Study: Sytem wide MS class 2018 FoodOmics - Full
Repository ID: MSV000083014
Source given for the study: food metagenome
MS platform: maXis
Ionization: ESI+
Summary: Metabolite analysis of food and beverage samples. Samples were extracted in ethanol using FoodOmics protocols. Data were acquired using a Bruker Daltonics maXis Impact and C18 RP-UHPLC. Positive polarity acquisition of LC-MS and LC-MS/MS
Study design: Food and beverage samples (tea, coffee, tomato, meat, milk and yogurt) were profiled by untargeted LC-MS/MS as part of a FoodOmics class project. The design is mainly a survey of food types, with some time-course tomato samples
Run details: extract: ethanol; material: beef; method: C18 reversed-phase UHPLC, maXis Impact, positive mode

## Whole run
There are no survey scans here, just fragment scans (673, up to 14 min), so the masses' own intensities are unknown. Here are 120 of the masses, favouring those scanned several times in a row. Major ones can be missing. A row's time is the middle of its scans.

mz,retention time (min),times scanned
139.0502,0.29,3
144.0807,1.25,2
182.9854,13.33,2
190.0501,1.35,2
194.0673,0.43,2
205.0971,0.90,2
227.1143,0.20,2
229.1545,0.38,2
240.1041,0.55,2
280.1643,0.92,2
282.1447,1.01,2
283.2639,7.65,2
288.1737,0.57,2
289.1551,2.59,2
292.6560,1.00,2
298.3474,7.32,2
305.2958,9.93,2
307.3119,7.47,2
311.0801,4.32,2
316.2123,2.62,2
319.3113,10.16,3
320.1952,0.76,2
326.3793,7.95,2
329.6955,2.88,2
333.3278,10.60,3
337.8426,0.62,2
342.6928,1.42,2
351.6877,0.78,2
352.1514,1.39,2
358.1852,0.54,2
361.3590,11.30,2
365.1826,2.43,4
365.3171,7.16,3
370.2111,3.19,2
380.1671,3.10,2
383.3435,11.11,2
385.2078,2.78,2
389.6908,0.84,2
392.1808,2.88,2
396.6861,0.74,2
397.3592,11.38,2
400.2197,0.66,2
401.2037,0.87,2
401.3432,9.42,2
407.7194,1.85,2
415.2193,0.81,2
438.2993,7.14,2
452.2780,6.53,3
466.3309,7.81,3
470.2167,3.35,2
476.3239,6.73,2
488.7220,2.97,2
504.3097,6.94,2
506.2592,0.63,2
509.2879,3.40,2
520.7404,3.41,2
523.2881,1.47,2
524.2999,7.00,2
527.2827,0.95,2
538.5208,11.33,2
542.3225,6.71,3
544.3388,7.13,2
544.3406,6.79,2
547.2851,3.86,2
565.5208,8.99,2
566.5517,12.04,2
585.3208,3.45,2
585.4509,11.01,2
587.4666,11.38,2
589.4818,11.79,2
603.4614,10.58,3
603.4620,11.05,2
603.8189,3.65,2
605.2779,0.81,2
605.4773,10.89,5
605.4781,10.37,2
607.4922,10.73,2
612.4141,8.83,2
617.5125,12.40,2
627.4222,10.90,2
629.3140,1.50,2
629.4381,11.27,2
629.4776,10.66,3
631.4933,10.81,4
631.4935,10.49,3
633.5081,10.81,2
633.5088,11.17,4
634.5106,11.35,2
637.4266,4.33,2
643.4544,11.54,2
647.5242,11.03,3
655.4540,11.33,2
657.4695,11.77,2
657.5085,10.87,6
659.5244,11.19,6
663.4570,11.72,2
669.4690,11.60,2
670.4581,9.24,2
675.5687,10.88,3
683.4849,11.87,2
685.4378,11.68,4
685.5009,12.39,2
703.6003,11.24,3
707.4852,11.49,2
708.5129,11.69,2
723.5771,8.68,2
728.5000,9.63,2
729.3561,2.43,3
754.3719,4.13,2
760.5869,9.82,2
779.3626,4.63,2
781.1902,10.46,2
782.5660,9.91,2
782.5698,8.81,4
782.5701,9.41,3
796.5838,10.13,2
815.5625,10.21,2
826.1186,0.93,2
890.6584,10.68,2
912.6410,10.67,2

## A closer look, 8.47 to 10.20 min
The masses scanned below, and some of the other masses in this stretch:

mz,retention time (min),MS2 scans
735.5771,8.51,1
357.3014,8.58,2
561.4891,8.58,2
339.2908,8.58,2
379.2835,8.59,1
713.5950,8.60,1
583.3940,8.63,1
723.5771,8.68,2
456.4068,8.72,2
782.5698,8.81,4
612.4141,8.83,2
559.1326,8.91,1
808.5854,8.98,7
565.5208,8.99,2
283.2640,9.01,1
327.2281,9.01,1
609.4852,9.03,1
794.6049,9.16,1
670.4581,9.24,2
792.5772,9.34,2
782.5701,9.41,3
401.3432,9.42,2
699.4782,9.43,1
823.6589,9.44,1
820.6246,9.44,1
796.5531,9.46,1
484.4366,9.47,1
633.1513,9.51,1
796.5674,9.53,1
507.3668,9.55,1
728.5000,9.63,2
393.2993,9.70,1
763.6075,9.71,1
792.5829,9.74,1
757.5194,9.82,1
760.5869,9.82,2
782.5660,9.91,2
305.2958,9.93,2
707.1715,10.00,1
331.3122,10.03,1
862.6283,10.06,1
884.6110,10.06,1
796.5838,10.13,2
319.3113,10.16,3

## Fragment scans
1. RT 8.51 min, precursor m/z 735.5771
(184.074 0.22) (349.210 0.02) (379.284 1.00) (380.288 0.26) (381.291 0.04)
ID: The ion is C42H80NaO8+. (p = 0.95) Likely class: Glycerolipids.

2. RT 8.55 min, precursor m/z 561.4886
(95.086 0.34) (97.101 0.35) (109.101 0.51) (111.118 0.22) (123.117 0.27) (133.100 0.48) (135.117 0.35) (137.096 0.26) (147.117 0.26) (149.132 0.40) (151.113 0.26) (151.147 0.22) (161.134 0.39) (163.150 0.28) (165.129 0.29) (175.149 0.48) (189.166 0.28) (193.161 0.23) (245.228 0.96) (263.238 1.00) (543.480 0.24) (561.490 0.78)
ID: Fragments: 263.238 C18H31O+, 245.228 C18H29+. The ion is C36H65O4+. (p = 1.00) Likely class: Fatty Acyls.

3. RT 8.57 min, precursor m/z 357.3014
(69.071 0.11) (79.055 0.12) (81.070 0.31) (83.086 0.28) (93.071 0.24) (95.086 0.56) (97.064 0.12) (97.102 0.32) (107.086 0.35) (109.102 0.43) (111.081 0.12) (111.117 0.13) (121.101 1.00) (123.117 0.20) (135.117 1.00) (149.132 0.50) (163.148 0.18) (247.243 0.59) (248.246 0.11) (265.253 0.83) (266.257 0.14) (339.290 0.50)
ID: Fragments: 265.253 C18H33O+, 247.243 C18H31+, 135.117 C10H15+, 121.101 C9H13+. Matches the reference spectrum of MG 18:1: C21H40O4, ion [M+H]+.

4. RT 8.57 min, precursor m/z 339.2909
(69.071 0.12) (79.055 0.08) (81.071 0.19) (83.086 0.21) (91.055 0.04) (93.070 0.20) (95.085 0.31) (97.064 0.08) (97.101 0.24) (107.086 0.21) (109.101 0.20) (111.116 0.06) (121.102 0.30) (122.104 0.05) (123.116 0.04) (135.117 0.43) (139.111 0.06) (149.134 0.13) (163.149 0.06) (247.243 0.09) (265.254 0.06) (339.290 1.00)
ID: Comes out with scan 3, and together they fit one molecule, C21H40O4, as [M+H]+ there and [M+H-H2O]+ here. So this ion is probably C21H39O3+.

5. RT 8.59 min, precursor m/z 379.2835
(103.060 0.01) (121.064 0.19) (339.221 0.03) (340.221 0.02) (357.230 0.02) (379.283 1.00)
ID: Elutes with scan 3, and together they fit one molecule, C21H40O4, as [M+H]+ there and [M+Na]+ here. Lipid MG 18:1 (C21H40O4, [M+Na]+); chains and positions are not fixed. Another ion of the same compound would help confirm this. (p = 0.91)

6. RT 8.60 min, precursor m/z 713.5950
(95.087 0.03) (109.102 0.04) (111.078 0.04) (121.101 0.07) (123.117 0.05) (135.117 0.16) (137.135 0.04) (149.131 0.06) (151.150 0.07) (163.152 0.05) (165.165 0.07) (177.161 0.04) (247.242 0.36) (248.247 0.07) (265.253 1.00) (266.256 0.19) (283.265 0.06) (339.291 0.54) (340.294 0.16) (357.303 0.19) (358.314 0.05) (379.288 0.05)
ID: Fragment formulas: 339.291 C21H39O3+, 265.253 C18H33O+, 247.242 C18H31+. The ion is C42H81O8+. (p = 0.99)

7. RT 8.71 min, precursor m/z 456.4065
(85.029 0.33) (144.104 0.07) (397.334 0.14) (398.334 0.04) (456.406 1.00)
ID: Fragment formulas: 397.334 C24H45O4+, 85.029 C4H5O2+. The ion is C27H54NO4+. (p = 1.00)

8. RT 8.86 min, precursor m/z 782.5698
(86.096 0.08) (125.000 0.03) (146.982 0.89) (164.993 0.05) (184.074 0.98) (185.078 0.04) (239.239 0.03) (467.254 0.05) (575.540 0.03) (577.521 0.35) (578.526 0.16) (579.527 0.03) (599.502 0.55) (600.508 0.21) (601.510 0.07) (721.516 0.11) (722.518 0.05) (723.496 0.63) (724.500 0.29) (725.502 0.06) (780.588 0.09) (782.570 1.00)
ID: Peaks explained: 723.496 C39H73NaO8P+, 577.521 C37H69O4+, 146.982 C2H5NaO4P+. The ion is C42H82NNaO8P+. (p = 1.00)

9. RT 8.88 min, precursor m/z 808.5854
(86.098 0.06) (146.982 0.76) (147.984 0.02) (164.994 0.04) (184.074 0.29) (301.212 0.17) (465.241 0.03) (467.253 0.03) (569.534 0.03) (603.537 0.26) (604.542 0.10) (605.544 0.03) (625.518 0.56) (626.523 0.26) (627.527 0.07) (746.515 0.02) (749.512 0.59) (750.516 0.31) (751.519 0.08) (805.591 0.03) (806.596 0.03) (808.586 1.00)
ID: Assigned ions: 749.512 C41H75NaO8P+, 603.537 C39H71O4+, 146.982 C2H5NaO4P+. The ion is C44H84NNaO8P+. (p = 0.95)

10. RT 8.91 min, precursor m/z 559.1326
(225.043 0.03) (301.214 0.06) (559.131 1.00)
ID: Reads as siloxane background ion. This scan alone may not settle the call. (p = 0.93)

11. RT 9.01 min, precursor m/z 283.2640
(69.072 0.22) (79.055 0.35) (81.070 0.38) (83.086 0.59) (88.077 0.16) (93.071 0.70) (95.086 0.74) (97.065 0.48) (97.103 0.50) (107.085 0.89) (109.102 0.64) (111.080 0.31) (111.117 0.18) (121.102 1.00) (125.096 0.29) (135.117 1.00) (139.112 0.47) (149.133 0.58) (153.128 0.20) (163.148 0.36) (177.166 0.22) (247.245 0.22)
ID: The ion is C18H35O2+. (p = 1.00)

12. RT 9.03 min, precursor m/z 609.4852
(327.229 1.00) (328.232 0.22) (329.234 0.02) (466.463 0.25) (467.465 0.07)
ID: Ion formula probably C38H66NaO4+. (p = 0.66)

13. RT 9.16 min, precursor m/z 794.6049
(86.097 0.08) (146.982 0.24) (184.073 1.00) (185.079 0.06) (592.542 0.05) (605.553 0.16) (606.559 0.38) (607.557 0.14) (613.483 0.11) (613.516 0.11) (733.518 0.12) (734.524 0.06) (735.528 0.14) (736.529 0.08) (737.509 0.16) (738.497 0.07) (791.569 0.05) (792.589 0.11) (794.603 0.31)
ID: Likely formula C46H84NO7P ([M+H]+, ion C46H85NO7P+). This scan alone may not settle the call. (p = 0.79)

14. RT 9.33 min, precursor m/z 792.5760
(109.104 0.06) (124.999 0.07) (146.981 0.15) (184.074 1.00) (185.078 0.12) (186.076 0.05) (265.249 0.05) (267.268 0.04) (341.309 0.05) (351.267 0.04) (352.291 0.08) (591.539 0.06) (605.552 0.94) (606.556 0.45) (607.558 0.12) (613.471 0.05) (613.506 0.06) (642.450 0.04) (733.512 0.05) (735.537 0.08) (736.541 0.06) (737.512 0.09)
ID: Ion formula probably C42H83NO10P+. The call may need more than this one scan. (p = 0.57)

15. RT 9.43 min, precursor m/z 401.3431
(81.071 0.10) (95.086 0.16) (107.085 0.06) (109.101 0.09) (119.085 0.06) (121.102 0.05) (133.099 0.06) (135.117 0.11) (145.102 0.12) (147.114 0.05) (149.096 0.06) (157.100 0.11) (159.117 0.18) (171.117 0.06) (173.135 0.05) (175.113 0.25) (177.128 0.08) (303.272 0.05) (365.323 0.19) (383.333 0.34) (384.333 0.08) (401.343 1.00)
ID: Fragments: 383.333 C27H43O+, 175.113 C12H15O+, 159.117 C12H15+, 95.086 C7H11+. Likely formula C27H44O2 ([M+H]+, ion C27H45O2+). (p = 0.95)

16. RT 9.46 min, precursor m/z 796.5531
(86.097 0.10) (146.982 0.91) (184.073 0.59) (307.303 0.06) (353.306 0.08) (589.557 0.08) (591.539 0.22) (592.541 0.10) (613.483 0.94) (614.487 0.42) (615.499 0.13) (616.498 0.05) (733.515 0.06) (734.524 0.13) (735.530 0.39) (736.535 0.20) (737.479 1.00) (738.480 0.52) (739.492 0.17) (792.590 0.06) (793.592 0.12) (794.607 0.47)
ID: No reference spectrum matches. Formula: undetermined. Mass differences fit C3H9N to 737.479. Small ions: 86.097 C5H12N+.

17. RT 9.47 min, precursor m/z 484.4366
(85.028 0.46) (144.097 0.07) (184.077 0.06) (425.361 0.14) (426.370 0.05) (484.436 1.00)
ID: The ion is C29H58NO4+. (p = 1.00)

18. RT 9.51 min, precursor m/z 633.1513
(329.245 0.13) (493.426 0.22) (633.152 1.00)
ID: Reads as siloxane background ion. This scan alone may not settle the call. (p = 0.93)

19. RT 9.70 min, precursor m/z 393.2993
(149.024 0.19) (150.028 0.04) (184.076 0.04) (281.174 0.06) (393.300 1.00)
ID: Likely Di(2-ethylhexyl) adipate, CCCCC(CC)COC(=O)CCCCC(=O)OCC(CC)CCCC (C22H42O4, [M+Na]+).

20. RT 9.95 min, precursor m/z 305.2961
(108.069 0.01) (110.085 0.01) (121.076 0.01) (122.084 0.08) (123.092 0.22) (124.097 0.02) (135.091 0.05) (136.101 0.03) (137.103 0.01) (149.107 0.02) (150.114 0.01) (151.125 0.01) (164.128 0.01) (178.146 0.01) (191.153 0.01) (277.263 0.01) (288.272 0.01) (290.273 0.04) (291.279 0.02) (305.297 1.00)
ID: Assigned ions: 291.279 C19H35N2+, 149.107 C9H13N2+, 123.092 C7H11N2+. Ion formula probably C20H37N2+. (p = 0.64)

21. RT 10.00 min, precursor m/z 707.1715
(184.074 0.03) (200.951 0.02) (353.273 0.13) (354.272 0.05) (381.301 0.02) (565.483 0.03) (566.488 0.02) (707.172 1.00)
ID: Reads as siloxane background ion. This scan alone may not settle the call. (p = 0.93)

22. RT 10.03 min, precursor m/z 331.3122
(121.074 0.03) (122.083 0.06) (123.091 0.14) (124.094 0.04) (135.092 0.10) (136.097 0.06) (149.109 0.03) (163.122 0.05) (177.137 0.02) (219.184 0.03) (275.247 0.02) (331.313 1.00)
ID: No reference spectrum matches. Formula: undetermined. Small ions: 135.092 C8H11N2+, 123.091 C7H11N2+.

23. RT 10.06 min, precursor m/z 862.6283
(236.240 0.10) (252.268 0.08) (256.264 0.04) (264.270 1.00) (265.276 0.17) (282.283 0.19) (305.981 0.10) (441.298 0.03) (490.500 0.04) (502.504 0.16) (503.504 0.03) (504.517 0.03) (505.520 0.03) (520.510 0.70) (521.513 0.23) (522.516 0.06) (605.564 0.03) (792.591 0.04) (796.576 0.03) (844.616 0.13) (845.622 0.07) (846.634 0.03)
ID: Peaks explained: 844.616 C46H86NO12+, 520.510 C34H66NO2+, 264.270 C18H34N+. Lipid Hex2Cer 18:1;O2/16:0 (C46H87NO13, [M+H]+), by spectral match.

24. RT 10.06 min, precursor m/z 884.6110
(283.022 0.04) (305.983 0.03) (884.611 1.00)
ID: Appears at about the same time as scan 23, and together they fit one molecule, C46H87NO13, as [M+H]+ there and [M+Na]+ here. Likely the lipid Hex2Cer 34:1;O2 (C46H87NO13, [M+Na]+). This scan alone may not settle the call. (p = 0.76)

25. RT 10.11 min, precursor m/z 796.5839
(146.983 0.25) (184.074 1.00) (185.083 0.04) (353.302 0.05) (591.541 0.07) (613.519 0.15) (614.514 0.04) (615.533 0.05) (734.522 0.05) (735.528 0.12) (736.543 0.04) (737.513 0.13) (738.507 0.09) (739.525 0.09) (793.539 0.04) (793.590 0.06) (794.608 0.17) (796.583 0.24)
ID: Fragment formulas: 613.519 C40H69O4+, 184.074 C5H15NO4P+. Ion formula probably C45H83NO8P+.

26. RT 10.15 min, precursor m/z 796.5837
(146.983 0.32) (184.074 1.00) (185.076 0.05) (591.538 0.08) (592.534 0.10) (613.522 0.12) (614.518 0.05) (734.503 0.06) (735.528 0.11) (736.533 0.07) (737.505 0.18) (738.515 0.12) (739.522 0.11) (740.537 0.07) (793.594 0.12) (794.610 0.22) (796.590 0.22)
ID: Fragment formulas: 736.533 C42H75NO7P+, 614.518 C39H68NO4+, 613.522 C40H69O4+, 592.534 C37H70NO4+, 184.074 C5H15NO4P+. Ion formula probably C45H83NO8P+.

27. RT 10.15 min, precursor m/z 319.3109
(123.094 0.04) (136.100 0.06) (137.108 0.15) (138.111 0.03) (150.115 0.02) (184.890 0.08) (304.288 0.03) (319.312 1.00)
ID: Ion formula probably C21H39N2+. (p = 0.79)

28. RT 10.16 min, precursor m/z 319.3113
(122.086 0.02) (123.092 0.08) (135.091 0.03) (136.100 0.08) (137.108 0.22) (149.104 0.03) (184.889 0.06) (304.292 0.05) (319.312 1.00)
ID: Fragment formulas: 137.108 C8H13N2+, 135.091 C8H11N2+, 123.092 C7H11N2+. Ion formula probably C21H39N2+. (p = 0.79)

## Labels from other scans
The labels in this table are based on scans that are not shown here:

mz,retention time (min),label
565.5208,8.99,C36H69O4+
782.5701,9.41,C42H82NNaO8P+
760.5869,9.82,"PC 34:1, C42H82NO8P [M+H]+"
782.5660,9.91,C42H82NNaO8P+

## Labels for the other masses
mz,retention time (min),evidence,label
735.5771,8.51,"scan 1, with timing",probably [2M+Na]+ of the molecule that gives 357.3014 (putatively MG 18:1)
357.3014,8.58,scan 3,"putatively MG 18:1, C21H40O4 [M+H]+"
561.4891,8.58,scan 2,C36H65O4+
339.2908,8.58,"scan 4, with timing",probably [M+H-H2O]+ of the molecule that gives 357.3014 (putatively MG 18:1)
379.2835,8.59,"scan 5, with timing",probably [M+Na]+ of the molecule that gives 357.3014 (putatively MG 18:1)
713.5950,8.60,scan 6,C42H81O8+
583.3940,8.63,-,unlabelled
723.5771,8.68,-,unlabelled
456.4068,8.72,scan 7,C27H54NO4+
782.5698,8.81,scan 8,C42H82NNaO8P+
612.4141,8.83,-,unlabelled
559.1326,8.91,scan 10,probably a siloxane background ion
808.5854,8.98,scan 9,C44H84NNaO8P+
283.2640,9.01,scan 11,C18H35O2+
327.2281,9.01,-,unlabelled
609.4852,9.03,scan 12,tentatively C38H66NaO4+
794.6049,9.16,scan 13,probably C46H84NO7P [M+H]+
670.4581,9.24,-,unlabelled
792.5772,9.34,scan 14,tentatively C42H83NO10P+
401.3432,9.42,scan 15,probably C27H44O2 [M+H]+
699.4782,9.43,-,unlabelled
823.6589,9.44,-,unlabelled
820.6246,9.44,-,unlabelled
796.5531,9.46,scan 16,unlabelled
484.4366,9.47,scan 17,C29H58NO4+
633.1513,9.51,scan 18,probably a siloxane background ion
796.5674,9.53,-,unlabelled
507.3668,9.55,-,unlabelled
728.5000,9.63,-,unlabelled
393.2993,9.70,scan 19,"likely Di(2-ethylhexyl) adipate, C22H42O4 [M+Na]+, usually a lab contaminant"
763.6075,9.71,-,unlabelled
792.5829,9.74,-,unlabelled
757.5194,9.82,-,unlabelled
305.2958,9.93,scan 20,tentatively C20H37N2+
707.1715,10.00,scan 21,probably a siloxane background ion
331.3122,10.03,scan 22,unlabelled
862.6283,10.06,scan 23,"putatively Hex2Cer 18:1;O2/16:0, C46H87NO13 [M+H]+"
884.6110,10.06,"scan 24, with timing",probably [M+Na]+ of the molecule that gives 862.6283 (putatively Hex2Cer 18:1;O2/16:0)
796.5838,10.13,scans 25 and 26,tentatively C45H83NO8P+
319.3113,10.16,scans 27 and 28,tentatively C21H39N2+

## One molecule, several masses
- At 8.58 min, 4 masses probably come from one molecule, putatively MG 18:1 (C21H40O4): 357.3014 [M+H]+, 379.2835 [M+Na]+, 339.2908 [M+H-H2O]+ and 735.5771 [2M+Na]+.
- At 10.06 min, 2 masses probably come from one molecule, putatively Hex2Cer 18:1;O2/16:0 (C46H87NO13): 862.6283 [M+H]+ and 884.6110 [M+Na]+.